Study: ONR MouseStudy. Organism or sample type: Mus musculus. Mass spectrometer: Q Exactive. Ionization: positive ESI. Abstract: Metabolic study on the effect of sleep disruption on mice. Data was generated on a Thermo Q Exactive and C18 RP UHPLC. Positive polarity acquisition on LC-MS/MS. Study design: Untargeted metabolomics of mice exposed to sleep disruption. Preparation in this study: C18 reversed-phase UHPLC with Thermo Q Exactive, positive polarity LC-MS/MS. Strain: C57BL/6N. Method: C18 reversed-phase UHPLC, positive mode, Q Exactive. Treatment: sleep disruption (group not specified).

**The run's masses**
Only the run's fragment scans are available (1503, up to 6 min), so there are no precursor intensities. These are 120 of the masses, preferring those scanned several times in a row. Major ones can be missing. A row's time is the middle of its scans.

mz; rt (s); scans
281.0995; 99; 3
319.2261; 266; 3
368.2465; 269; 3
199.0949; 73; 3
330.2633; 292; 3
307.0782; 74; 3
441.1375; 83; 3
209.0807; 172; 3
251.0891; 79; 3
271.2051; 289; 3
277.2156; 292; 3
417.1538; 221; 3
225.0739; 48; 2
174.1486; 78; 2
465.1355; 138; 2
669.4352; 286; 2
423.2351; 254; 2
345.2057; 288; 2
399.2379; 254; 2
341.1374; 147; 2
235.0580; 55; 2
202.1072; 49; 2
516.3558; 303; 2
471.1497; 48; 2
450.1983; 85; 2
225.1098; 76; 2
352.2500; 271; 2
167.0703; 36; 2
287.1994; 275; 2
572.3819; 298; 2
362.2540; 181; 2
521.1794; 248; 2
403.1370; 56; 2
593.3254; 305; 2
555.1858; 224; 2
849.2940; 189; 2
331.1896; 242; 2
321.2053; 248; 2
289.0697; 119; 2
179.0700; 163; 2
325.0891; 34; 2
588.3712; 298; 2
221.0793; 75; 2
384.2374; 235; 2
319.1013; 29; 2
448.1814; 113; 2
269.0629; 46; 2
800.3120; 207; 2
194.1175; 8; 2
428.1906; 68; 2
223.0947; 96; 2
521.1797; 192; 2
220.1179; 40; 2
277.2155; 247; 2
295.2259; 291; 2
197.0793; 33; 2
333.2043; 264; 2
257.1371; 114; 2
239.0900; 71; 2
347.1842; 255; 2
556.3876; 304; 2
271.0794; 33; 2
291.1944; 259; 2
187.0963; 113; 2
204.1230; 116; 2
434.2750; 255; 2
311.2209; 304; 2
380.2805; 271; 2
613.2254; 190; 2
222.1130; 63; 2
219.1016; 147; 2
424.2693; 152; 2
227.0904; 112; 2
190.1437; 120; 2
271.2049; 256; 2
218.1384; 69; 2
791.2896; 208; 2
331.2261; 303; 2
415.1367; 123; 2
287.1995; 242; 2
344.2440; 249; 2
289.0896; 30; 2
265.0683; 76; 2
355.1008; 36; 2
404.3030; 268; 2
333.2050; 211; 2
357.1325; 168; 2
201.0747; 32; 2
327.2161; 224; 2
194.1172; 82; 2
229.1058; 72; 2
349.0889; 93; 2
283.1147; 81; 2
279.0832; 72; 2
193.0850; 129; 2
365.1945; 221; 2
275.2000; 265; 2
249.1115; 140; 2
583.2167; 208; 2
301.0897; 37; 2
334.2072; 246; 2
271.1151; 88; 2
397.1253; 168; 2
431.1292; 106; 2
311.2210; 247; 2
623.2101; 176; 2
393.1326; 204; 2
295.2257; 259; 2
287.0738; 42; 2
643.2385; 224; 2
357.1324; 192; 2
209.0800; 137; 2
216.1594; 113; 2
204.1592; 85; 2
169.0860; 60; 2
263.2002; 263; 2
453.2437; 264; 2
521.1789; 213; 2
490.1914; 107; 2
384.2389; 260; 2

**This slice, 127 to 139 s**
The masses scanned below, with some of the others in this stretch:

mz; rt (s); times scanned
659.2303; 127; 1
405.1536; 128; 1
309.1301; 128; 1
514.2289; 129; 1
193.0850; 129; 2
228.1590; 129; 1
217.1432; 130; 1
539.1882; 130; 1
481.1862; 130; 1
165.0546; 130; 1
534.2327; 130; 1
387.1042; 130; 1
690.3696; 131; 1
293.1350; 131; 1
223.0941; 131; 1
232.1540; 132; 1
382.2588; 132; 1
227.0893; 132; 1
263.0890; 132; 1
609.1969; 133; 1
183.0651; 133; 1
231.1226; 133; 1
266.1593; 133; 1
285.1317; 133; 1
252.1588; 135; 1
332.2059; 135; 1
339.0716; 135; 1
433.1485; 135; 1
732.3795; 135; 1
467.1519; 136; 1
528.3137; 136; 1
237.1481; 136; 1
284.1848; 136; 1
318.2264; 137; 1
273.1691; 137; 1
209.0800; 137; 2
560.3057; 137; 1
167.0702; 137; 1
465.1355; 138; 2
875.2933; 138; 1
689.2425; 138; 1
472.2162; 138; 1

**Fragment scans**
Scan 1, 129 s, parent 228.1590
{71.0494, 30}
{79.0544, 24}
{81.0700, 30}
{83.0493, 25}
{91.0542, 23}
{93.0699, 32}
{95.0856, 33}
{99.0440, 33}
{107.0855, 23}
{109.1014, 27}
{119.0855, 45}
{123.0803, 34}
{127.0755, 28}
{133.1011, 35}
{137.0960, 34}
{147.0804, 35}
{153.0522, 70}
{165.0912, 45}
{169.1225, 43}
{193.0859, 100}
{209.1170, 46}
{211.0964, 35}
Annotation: Ion C12H22NO3+, likely [M+NH4]+ of C12H18O3; structure open.
Assigned peaks:
  71.0494 C4H7O+
  79.0544 C6H7+
  81.0700 C6H9+
  83.0493 C5H7O+
  91.0542 C7H7+
  93.0699 C7H9+
  95.0856 C7H11+
  99.0440 C5H7O2+
  107.0855 C8H11+
  109.1014 C8H13+
  119.0855 C9H11+
  123.0803 C8H11O+
  127.0755 C7H11O2+
  133.1011 C10H13+
  137.0960 C9H13O+
  147.0804 C10H11O+
  165.0912 C10H13O2+
  169.1225 C10H17O2+

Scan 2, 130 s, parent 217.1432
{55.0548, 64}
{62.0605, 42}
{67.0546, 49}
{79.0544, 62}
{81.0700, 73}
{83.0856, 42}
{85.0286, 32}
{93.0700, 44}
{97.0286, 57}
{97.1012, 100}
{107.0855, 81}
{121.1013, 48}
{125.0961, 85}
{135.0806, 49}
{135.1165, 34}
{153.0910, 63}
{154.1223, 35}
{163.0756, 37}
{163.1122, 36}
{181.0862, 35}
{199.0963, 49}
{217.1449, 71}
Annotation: Ion C11H21O4+, likely [M+H]+ of C11H20O4; structure open.
Assigned peaks:
  55.0548 C4H7+
  67.0546 C5H7+
  79.0544 C6H7+
  81.0700 C6H9+
  83.0856 C6H11+
  85.0286 C4H5O2+
  93.0700 C7H9+
  97.0286 C5H5O2+
  97.1012 C7H13+
  107.0855 C8H11+
  121.1013 C9H13+
  125.0961 C8H13O+
  135.0806 C9H11O+
  135.1165 C10H15+
  153.0910 C9H13O2+
  163.1122 C11H15O+
  217.1449 precursor
Possible structures for C11H20O4 [M+H]+ (probability):
  Undecanedioic acid, O=C(O)CCCCCCCCCC(=O)O (17%)
  4-hydroxy-7-[(2R)-2-hydroxybutyl]-3-methyloxepan-2-one, CCC(O)CC1CCC(O)C(C)C(=O)O1 (4%)
  not listed (79%)

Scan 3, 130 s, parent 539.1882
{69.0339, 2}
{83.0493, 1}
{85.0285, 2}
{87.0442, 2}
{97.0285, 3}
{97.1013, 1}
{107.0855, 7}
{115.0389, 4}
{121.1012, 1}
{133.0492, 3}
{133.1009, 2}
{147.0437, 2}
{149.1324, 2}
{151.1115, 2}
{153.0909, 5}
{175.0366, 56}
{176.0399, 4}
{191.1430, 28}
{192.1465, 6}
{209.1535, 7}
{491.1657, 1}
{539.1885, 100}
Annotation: Ion C27H32NaO10+, likely [M+Na]+ of C27H32O10; structure open.
Assigned peaks:
  97.0285 C5H5O2+
  107.0855 C8H11+
  115.0389 C5H7O3+
  133.0492 C5H9O4+
  133.1009 C10H13+
  153.0909 C9H13O2+
  175.0366 C8H8NaO3+
  191.1430 C13H19O+
  209.1535 C13H21O2+
  539.1885 precursor

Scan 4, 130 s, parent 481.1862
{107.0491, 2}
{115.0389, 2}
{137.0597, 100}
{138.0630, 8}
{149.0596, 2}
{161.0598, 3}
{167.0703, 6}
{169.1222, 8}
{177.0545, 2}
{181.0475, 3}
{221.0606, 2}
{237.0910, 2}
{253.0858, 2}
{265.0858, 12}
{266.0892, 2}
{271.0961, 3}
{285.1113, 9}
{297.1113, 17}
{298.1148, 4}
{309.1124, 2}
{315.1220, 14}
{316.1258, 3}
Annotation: Ion formula probably C27H29O8+.
Assigned peaks:
  137.0597 C8H9O2+
  167.0703 C9H11O3+
  169.1222 C10H17O2+
  265.0858 C17H13O3+
  285.1113 C17H17O4+
  297.1113 C18H17O4+
  315.1220 C18H19O5+

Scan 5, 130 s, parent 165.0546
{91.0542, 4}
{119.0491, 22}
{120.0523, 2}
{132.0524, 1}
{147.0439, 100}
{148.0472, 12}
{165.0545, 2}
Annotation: Ion formula C9H9O3+; adduct and structure open. Likely class: Cinnamic acids and derivatives.
Assigned peaks:
  91.0542 C7H7+
  119.0491 C8H7O+
  147.0439 C9H7O2+
  165.0545 precursor

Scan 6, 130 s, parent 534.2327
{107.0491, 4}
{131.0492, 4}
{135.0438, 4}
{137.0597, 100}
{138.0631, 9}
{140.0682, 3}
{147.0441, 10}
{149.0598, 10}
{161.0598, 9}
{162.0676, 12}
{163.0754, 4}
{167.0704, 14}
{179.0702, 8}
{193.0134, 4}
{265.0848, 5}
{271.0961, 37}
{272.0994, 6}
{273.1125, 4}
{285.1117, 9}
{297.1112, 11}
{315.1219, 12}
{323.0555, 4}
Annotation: Comes out with scan 3, and together they fit one molecule, C27H32O10, as [M+Na]+ there and [M+NH4]+ here. The ion is then C27H36NO10+.
Assigned peaks:
  131.0492 C9H7O+
  137.0597 C8H9O2+
  147.0441 C9H7O2+
  149.0598 C9H9O2+
  161.0598 C10H9O2+
  162.0676 C10H10O2+•
  167.0704 C9H11O3+
  179.0702 C10H11O3+
  265.0848 C17H13O3+
  271.0961 C16H15O4+
  273.1125 C16H17O4+
  285.1117 C17H17O4+
  297.1112 C18H17O4+
  315.1219 C18H19O5+
Possible structures for C27H32O10 [M+NH4]+ (probability):
  COc1cc(C(O)C(CO)Oc2ccc(C(O)C(CO)c3ccc(O)c(OC)c3)cc2OC)ccc1O (44%)
  COc1cc(C(O)C(CO)Oc2ccc(C(O)C(CO)Oc3ccccc3OC)cc2OC)ccc1O (6%)
  not listed (50%)

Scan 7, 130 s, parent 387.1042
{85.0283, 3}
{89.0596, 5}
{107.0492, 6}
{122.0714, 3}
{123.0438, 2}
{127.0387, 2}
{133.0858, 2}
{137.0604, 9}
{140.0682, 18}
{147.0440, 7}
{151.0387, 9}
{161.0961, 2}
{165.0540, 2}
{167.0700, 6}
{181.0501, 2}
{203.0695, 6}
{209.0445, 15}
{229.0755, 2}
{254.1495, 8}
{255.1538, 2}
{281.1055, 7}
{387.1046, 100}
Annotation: Ion formula probably C18H20NaO8+.
Assigned peaks:
  85.0283 C4H5O2+
  89.0596 C4H9O2+
  107.0492 C7H7O+
  123.0438 C7H7O2+
  127.0387 C6H7O3+
  133.0858 C6H13O3+
  137.0604 C8H9O2+
  147.0440 C9H7O2+
  151.0387 C8H7O3+
  161.0961 C11H13O+
  165.0540 C9H9O3+
  167.0700 C9H11O3+
  181.0501 C9H9O4+
  203.0695 C12H11O3+
  209.0445 C10H9O5+
  387.1046 precursor

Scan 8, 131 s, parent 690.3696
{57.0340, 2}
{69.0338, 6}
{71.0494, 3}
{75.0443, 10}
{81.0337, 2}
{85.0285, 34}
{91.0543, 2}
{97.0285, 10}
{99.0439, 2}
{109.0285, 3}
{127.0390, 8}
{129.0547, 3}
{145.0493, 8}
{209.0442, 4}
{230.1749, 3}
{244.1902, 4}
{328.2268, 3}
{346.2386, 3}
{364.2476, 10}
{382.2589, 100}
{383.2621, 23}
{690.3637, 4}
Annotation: By mass alone: 85.0285 C4H5O2+, 75.0443 C3H7O2+, 69.0338 C4H5O+. Candidate ion formulas, none certain: C33H56NO14+ 0.20.

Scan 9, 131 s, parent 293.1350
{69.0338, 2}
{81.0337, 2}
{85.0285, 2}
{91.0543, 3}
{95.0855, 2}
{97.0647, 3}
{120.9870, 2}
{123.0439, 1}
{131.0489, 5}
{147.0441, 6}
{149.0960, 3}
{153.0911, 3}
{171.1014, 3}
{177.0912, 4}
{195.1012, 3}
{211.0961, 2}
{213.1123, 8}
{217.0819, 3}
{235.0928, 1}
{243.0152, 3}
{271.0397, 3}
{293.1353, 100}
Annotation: Ion formula probably C14H22NaO5+.
Assigned peaks:
  69.0338 C4H5O+
  81.0337 C5H5O+
  85.0285 C4H5O2+
  91.0543 C7H7+
  95.0855 C7H11+
  97.0647 C6H9O+
  123.0439 C7H7O2+
  131.0489 C9H7O+
  147.0441 C9H7O2+
  149.0960 C10H13O+
  153.0911 C9H13O2+
  171.1014 C9H15O3+
  177.0912 C11H13O2+
  195.1012 C11H15O3+
  211.0961 C11H15O4+
  213.1123 C11H17O4+
  235.0928 C11H16NaO4+
  293.1353 precursor
Possible structures for C14H22O5 [M+Na]+ (probability):
  CCOC(=O)CCC1(C(=O)OCC)CCCCC1=O (8%)
  diethyl 5-oxocyclooctane-1,1-dicarboxylate, CCOC(=O)C1(C(=O)OCC)CCCC(=O)CCC1 (4%)
  not listed (88%)

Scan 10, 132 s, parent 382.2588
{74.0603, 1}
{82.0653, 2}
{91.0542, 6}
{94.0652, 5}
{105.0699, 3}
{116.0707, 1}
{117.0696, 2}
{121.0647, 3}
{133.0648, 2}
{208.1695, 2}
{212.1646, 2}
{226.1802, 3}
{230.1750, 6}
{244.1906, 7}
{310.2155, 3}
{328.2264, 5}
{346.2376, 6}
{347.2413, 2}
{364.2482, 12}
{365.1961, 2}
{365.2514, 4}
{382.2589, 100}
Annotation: Ion formula C21H36NO5+; adduct and structure open.
Assigned peaks:
  74.0603 C3H8NO+
  82.0653 C5H8N+
  91.0542 C7H7+
  94.0652 C6H8N+
  105.0699 C8H9+
  116.0707 C5H10NO2+
  117.0696 C9H9+
  121.0647 C8H9O+
  133.0648 C9H9O+
  208.1695 C13H22NO+
  212.1646 C12H22NO2+
  226.1802 C13H24NO2+
  230.1750 C12H24NO3+
  244.1906 C13H26NO3+
  310.2155 C21H28NO+
  328.2264 C21H30NO2+
  346.2376 C21H32NO3+
  364.2482 C21H34NO4+
  382.2589 precursor

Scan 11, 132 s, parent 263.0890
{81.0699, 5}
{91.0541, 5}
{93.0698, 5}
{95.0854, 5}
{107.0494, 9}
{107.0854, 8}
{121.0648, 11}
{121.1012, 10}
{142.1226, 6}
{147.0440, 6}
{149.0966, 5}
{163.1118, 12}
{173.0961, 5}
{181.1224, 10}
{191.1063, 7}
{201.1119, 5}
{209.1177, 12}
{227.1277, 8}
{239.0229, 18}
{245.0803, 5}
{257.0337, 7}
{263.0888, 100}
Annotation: Ion formula probably C12H16NaO5+. This ion alone may not settle the call.
Assigned peaks:
  81.0699 C6H9+
  91.0541 C7H7+
  93.0698 C7H9+
  95.0854 C7H11+
  107.0494 C7H7O+
  107.0854 C8H11+
  121.0648 C8H9O+
  121.1012 C9H13+
  147.0440 C9H7O2+
  149.0966 C10H13O+
  263.0888 precursor

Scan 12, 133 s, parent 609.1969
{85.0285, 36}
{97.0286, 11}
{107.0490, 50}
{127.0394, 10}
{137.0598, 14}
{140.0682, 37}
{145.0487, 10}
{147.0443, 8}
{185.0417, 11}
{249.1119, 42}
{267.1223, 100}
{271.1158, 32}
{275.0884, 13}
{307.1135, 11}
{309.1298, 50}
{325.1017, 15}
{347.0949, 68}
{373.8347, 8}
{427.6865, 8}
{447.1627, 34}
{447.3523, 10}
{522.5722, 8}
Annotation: By mass alone: 127.0394 C6H7O3+, 85.0285 C4H5O2+.

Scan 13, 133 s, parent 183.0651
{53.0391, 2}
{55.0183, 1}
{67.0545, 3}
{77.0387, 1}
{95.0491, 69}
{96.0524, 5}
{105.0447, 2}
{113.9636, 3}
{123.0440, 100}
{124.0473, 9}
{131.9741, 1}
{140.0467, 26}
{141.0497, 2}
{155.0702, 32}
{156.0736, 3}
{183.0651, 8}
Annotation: C9H10O4, seen as [M+H]+. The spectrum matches Syringaldehyde, COc1cc(C=O)cc(OC)c1O (MSI level 2). A positional isomer or stereoisomer could give the same spectrum. Belongs to Benzenoids / Phenols.
Assigned peaks:
  53.0391 C4H5+
  55.0183 C3H3O+
  67.0545 C5H7+
  77.0387 C6H5+ phenyl
  95.0491 C6H7O+
  123.0440 C7H7O2+
  140.0467 C7H8O3+•
  155.0702 C8H11O3+
  183.0651 precursor

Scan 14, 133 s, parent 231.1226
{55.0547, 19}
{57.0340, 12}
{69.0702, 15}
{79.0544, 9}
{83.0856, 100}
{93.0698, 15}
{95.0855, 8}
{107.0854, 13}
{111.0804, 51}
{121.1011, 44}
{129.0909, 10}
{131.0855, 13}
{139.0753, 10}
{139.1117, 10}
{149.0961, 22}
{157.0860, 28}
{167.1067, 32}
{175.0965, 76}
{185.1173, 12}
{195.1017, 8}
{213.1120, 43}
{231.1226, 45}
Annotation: Level 3: related to the [M+H]+ ion of Suberyl glycine, O=C(O)CCCCCCC(=O)NCC(=O)O, with +CH -N (-0.9952 Da). Likely C11H18O5, observed as [M+H]+. Treat the relationship as a lead only.
Assigned peaks:
  55.0547 C4H7+
  69.0702 C5H9+
  79.0544 C6H7+
  83.0856 C6H11+
  93.0698 C7H9+
  95.0855 C7H11+
  111.0804 C7H11O+
  129.0909 C7H13O2+
  139.0753 C8H11O2+
  139.1117 C9H15O+
  149.0961 C10H13O+
  157.0860 C8H13O3+
  167.1067 C10H15O2+
  175.0965 C8H15O4+
  185.1173 C10H17O3+
  195.1017 C11H15O3+
  213.1120 C11H17O4+
  231.1226 precursor

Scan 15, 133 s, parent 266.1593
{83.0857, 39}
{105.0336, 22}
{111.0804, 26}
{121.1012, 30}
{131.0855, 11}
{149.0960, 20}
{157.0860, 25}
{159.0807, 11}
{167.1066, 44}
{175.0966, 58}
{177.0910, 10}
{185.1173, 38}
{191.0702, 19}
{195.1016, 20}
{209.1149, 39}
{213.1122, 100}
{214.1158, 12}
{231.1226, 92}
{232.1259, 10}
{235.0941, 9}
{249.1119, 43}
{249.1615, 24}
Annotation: Tentatively the lipid MG 8:1;O2 (C11H20O6, [M+NH4]+).
Assigned peaks:
  83.0857 C6H11+
  105.0336 C7H5O+
  111.0804 C7H11O+
  121.1012 C9H13+
  131.0855 C10H11+
  149.0960 C10H13O+
  157.0860 C8H13O3+
  167.1066 C10H15O2+
  175.0966 C8H15O4+
  177.0910 C11H13O2+
  185.1173 C10H17O3+
  195.1016 C11H15O3+
  213.1122 C11H17O4+
  231.1226 C11H19O5+

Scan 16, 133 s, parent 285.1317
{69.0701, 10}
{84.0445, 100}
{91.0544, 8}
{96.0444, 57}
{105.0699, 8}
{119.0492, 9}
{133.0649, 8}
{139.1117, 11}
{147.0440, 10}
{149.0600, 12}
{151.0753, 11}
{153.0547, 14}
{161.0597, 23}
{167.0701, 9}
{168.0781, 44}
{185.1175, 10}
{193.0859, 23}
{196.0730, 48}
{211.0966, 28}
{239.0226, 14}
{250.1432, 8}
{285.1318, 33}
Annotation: By mass alone: 105.0699 C8H9+, 91.0544 C7H7+, 84.0445 C4H6NO+, 69.0701 C5H9+.

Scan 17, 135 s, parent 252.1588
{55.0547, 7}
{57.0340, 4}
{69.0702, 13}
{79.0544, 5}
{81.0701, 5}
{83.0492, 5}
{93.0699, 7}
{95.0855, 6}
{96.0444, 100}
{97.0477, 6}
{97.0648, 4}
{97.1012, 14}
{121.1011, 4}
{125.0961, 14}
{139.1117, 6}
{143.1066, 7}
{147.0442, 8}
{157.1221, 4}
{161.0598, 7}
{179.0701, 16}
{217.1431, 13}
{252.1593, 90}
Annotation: Ion C14H22NO3+, likely [M+H]+ of C14H21NO3; structure open.
Assigned peaks:
  55.0547 C4H7+
  57.0340 C3H5O+
  69.0702 C5H9+
  79.0544 C6H7+
  81.0701 C6H9+
  83.0492 C5H7O+
  93.0699 C7H9+
  95.0855 C7H11+
  96.0444 C5H6NO+
  97.1012 C7H13+
  121.1011 C9H13+
  125.0961 C8H13O+
  139.1117 C9H15O+
  143.1066 C8H15O2+
  157.1221 C9H17O2+
  179.0701 C10H11O3+
  252.1593 precursor

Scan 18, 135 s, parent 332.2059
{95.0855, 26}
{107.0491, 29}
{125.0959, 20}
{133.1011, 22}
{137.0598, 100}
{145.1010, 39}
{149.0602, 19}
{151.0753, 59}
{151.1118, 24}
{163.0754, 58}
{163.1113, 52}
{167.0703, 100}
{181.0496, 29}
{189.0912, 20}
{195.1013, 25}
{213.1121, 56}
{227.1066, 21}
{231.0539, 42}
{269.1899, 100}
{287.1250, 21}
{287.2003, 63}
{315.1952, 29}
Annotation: By mass alone: 145.1010 C11H13+, 133.1011 C10H13+, 95.0855 C7H11+.

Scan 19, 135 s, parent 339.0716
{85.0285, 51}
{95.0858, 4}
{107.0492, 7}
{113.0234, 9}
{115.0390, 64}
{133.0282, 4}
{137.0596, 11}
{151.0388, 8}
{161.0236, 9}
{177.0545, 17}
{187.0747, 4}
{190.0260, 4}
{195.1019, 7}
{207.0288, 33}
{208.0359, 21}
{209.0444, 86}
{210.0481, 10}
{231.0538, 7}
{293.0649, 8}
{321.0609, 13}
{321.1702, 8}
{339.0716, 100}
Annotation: Ion formula probably C15H15O9+.
Assigned peaks:
  85.0285 C4H5O2+
  95.0858 C7H11+
  107.0492 C7H7O+
  113.0234 C5H5O3+
  115.0390 C5H7O3+
  133.0282 C8H5O2+
  137.0596 C8H9O2+
  151.0388 C8H7O3+
  161.0236 C9H5O3+
  177.0545 C10H9O3+
  187.0747 C12H11O2+
  207.0288 C10H7O5+
  208.0359 C10H8O5+•
  209.0444 C10H9O5+
  293.0649 C14H13O7+
  321.0609 C15H13O8+
  339.0716 precursor

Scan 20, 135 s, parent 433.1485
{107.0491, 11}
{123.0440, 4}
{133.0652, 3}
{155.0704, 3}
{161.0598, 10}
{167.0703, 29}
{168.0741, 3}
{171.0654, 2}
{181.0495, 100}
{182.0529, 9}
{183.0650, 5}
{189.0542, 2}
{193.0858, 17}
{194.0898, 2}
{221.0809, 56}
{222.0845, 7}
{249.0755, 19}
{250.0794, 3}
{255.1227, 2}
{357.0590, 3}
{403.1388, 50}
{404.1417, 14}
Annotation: Ion C22H25O9+, likely [M+H]+ of C22H24O9; structure open.
Assigned peaks:
  107.0491 C7H7O+
  123.0440 C7H7O2+
  161.0598 C10H9O2+
  167.0703 C9H11O3+
  181.0495 C9H9O4+
  183.0650 C9H11O4+
  193.0858 C11H13O3+
  221.0809 C12H13O4+
  249.0755 C13H13O5+
  403.1388 C21H23O8+
Possible structures for C22H24O9 [M+H]+ (probability):
  C=C(C(=O)c1cc(OC)c(O)c(OC)c1)C(CO)C(=O)c1cc(OC)c(O)c(OC)c1 (18%)
  COc1cc(C2OC(=O)C3C(c4cc(OC)c(O)c(OC)c4)OCC23)cc(OC)c1O (in silico) (9%)
  not listed (73%)

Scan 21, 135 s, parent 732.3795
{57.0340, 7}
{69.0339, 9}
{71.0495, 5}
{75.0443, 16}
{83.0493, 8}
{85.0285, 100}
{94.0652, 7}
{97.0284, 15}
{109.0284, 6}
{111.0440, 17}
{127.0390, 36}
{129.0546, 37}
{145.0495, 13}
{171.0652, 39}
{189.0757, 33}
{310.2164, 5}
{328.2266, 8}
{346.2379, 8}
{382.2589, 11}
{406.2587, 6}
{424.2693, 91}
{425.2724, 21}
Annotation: Ion formula probably C35H58NO15+.
Assigned peaks:
  57.0340 C3H5O+
  69.0339 C4H5O+
  71.0495 C4H7O+
  75.0443 C3H7O2+
  83.0493 C5H7O+
  85.0285 C4H5O2+
  94.0652 C6H8N+
  97.0284 C5H5O2+
  109.0284 C6H5O2+
  111.0440 C6H7O2+
  127.0390 C6H7O3+
  129.0546 C6H9O3+
  145.0495 C6H9O4+
  171.0652 C8H11O4+
  189.0757 C8H13O5+
  310.2164 C21H28NO+
  328.2266 C21H30NO2+
  346.2379 C21H32NO3+
  382.2589 C21H36NO5+
  406.2587 C23H36NO5+
  424.2693 C23H38NO6+

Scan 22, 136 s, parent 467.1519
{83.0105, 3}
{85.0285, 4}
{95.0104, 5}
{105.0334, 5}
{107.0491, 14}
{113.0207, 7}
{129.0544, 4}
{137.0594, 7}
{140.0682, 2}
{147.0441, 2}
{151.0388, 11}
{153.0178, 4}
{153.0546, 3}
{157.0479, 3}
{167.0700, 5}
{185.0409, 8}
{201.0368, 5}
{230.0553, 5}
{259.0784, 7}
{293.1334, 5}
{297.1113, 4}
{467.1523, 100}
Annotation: Ion C20H28NaO11+, likely [M+Na]+ of C20H28O11; structure open. A better scan would help confirm this.
Assigned peaks:
  83.0105 C2H4NaO2+
  85.0285 C4H5O2+
  95.0104 C3H4NaO2+
  105.0334 C7H5O+
  107.0491 C7H7O+
  113.0207 C3H6NaO3+
  129.0544 C6H9O3+
  137.0594 C8H9O2+
  147.0441 C9H7O2+
  151.0388 C8H7O3+
  153.0178 C7H5O4+
  153.0546 C8H9O3+
  157.0479 C5H10NaO4+
  167.0700 C9H11O3+
  185.0409 C6H10NaO5+
  201.0368 C6H10NaO6+
  230.0553 C11H11NaO4+•
  259.0784 C9H16NaO7+
  467.1523 precursor

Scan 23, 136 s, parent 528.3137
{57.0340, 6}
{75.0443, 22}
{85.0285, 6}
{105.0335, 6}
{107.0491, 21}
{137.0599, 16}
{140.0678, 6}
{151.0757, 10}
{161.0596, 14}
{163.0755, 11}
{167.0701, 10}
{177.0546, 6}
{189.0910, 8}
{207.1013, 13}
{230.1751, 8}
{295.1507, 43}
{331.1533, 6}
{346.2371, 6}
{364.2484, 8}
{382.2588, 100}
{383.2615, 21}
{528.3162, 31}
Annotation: Ion C27H46NO9+, likely [M+H]+ of C27H45NO9; structure open. A better scan would help confirm this.
Assigned peaks:
  57.0340 C3H5O+
  75.0443 C3H7O2+
  85.0285 C4H5O2+
  105.0335 C7H5O+
  107.0491 C7H7O+
  137.0599 C8H9O2+
  151.0757 C9H11O2+
  161.0596 C10H9O2+
  163.0755 C10H11O2+
  167.0701 C9H11O3+
  177.0546 C10H9O3+
  189.0910 C12H13O2+
  207.1013 C12H15O3+
  230.1751 C12H24NO3+
  346.2371 C21H32NO3+
  364.2484 C21H34NO4+
  382.2588 C21H36NO5+
  528.3162 precursor

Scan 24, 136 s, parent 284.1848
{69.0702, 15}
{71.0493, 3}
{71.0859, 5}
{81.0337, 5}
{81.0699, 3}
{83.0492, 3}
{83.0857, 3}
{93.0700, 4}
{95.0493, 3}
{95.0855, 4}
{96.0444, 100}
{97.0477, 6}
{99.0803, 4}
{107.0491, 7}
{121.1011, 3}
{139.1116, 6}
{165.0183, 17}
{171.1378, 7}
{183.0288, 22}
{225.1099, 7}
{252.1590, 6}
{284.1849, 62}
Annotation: Ion formula probably C15H26NO4+.
Assigned peaks:
  69.0702 C5H9+
  71.0859 C5H11+
  81.0337 C5H5O+
  93.0700 C7H9+
  96.0444 C5H6NO+
  99.0803 C6H11O+
  107.0491 C7H7O+
  139.1116 C9H15O+
  171.1378 C10H19O2+
  252.1590 C14H22NO3+
  284.1849 precursor

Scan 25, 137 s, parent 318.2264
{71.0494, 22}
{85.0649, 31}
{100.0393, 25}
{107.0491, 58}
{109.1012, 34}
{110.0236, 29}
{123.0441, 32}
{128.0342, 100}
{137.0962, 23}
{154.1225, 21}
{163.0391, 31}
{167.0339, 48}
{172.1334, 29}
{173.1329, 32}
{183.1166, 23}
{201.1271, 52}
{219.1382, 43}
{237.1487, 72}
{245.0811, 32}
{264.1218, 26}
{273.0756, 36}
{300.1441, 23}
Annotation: By mass alone: 173.1329 C13H17+, 110.0236 C5H4NO2+, 109.1012 C8H13+, 100.0393 C4H6NO2+.

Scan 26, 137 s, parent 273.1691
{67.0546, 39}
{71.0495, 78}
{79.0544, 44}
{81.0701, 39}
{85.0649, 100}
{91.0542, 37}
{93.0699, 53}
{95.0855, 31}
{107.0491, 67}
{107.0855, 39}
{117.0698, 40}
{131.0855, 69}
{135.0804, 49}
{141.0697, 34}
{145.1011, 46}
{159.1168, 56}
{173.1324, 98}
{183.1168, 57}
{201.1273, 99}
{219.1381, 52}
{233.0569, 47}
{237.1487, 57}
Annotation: Ion C14H25O5+, likely [M+H]+ of C14H24O5; structure open.
Assigned peaks:
  67.0546 C5H7+
  71.0495 C4H7O+
  79.0544 C6H7+
  81.0701 C6H9+
  85.0649 C5H9O+
  91.0542 C7H7+
  93.0699 C7H9+
  95.0855 C7H11+
  107.0491 C7H7O+
  107.0855 C8H11+
  117.0698 C9H9+
  131.0855 C10H11+
  135.0804 C9H11O+
  141.0697 C11H9+
  145.1011 C11H13+
  159.1168 C12H15+
  173.1324 C13H17+
  183.1168 C14H15+
  201.1273 C14H17O+
  219.1381 C14H19O2+
  237.1487 C14H21O3+

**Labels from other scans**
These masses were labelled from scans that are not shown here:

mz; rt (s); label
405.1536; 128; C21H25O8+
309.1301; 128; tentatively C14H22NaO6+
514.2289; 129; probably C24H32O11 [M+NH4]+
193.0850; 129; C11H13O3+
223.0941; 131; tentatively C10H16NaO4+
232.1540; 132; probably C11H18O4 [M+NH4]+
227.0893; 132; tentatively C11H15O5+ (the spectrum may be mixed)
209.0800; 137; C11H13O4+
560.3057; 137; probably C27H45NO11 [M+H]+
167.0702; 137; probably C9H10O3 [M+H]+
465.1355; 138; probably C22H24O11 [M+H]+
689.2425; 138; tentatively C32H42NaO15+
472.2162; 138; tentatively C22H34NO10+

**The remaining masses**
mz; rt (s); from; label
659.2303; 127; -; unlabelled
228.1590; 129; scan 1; probably C12H18O3 [M+NH4]+
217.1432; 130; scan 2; probably C11H20O4 [M+H]+
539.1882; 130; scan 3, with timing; probably [M+Na]+ of the molecule that gives 534.2327 (C27H32O10)
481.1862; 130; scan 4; tentatively C27H29O8+
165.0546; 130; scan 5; C9H9O3+
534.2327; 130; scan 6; probably C27H32O10 [M+NH4]+
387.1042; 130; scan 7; tentatively C18H20NaO8+
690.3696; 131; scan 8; unlabelled
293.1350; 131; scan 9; tentatively C14H22NaO5+
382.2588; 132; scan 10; C21H36NO5+
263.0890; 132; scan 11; tentatively C12H16NaO5+
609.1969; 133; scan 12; unlabelled
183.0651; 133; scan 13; putatively Syringaldehyde, C9H10O4 [M+H]+
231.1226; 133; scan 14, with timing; probably [M+H-H2O]+ of the molecule that gives 266.1593 (tentatively MG 8:1;O2)
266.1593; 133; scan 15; tentatively MG 8:1;O2, C11H20O6 [M+NH4]+
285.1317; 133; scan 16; unlabelled
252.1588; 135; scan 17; probably C14H21NO3 [M+H]+
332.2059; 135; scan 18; unlabelled
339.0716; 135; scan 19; tentatively C15H15O9+
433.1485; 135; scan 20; probably C22H24O9 [M+H]+
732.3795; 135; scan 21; tentatively C35H58NO15+
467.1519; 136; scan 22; probably C20H28O11 [M+Na]+
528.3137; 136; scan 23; probably C27H45NO9 [M+H]+
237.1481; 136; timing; probably [M+H-2H2O]+ of the molecule that gives 273.1691 (C14H24O5)
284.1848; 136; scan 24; tentatively C15H26NO4+
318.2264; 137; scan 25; unlabelled
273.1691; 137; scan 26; probably C14H24O5 [M+H]+
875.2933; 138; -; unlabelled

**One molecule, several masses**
- At 130 s, 2 masses probably come from one molecule, C27H32O10: 534.2327 [M+NH4]+ and 539.1882 [M+Na]+.
- At 133 s, 2 masses probably come from one molecule, tentatively MG 8:1;O2 (C11H20O6): 266.1593 [M+NH4]+ and 231.1226 [M+H-H2O]+.
- At 137 s, 2 masses probably come from one molecule, C14H24O5: 273.1691 [M+H]+ and 237.1481 [M+H-2H2O]+.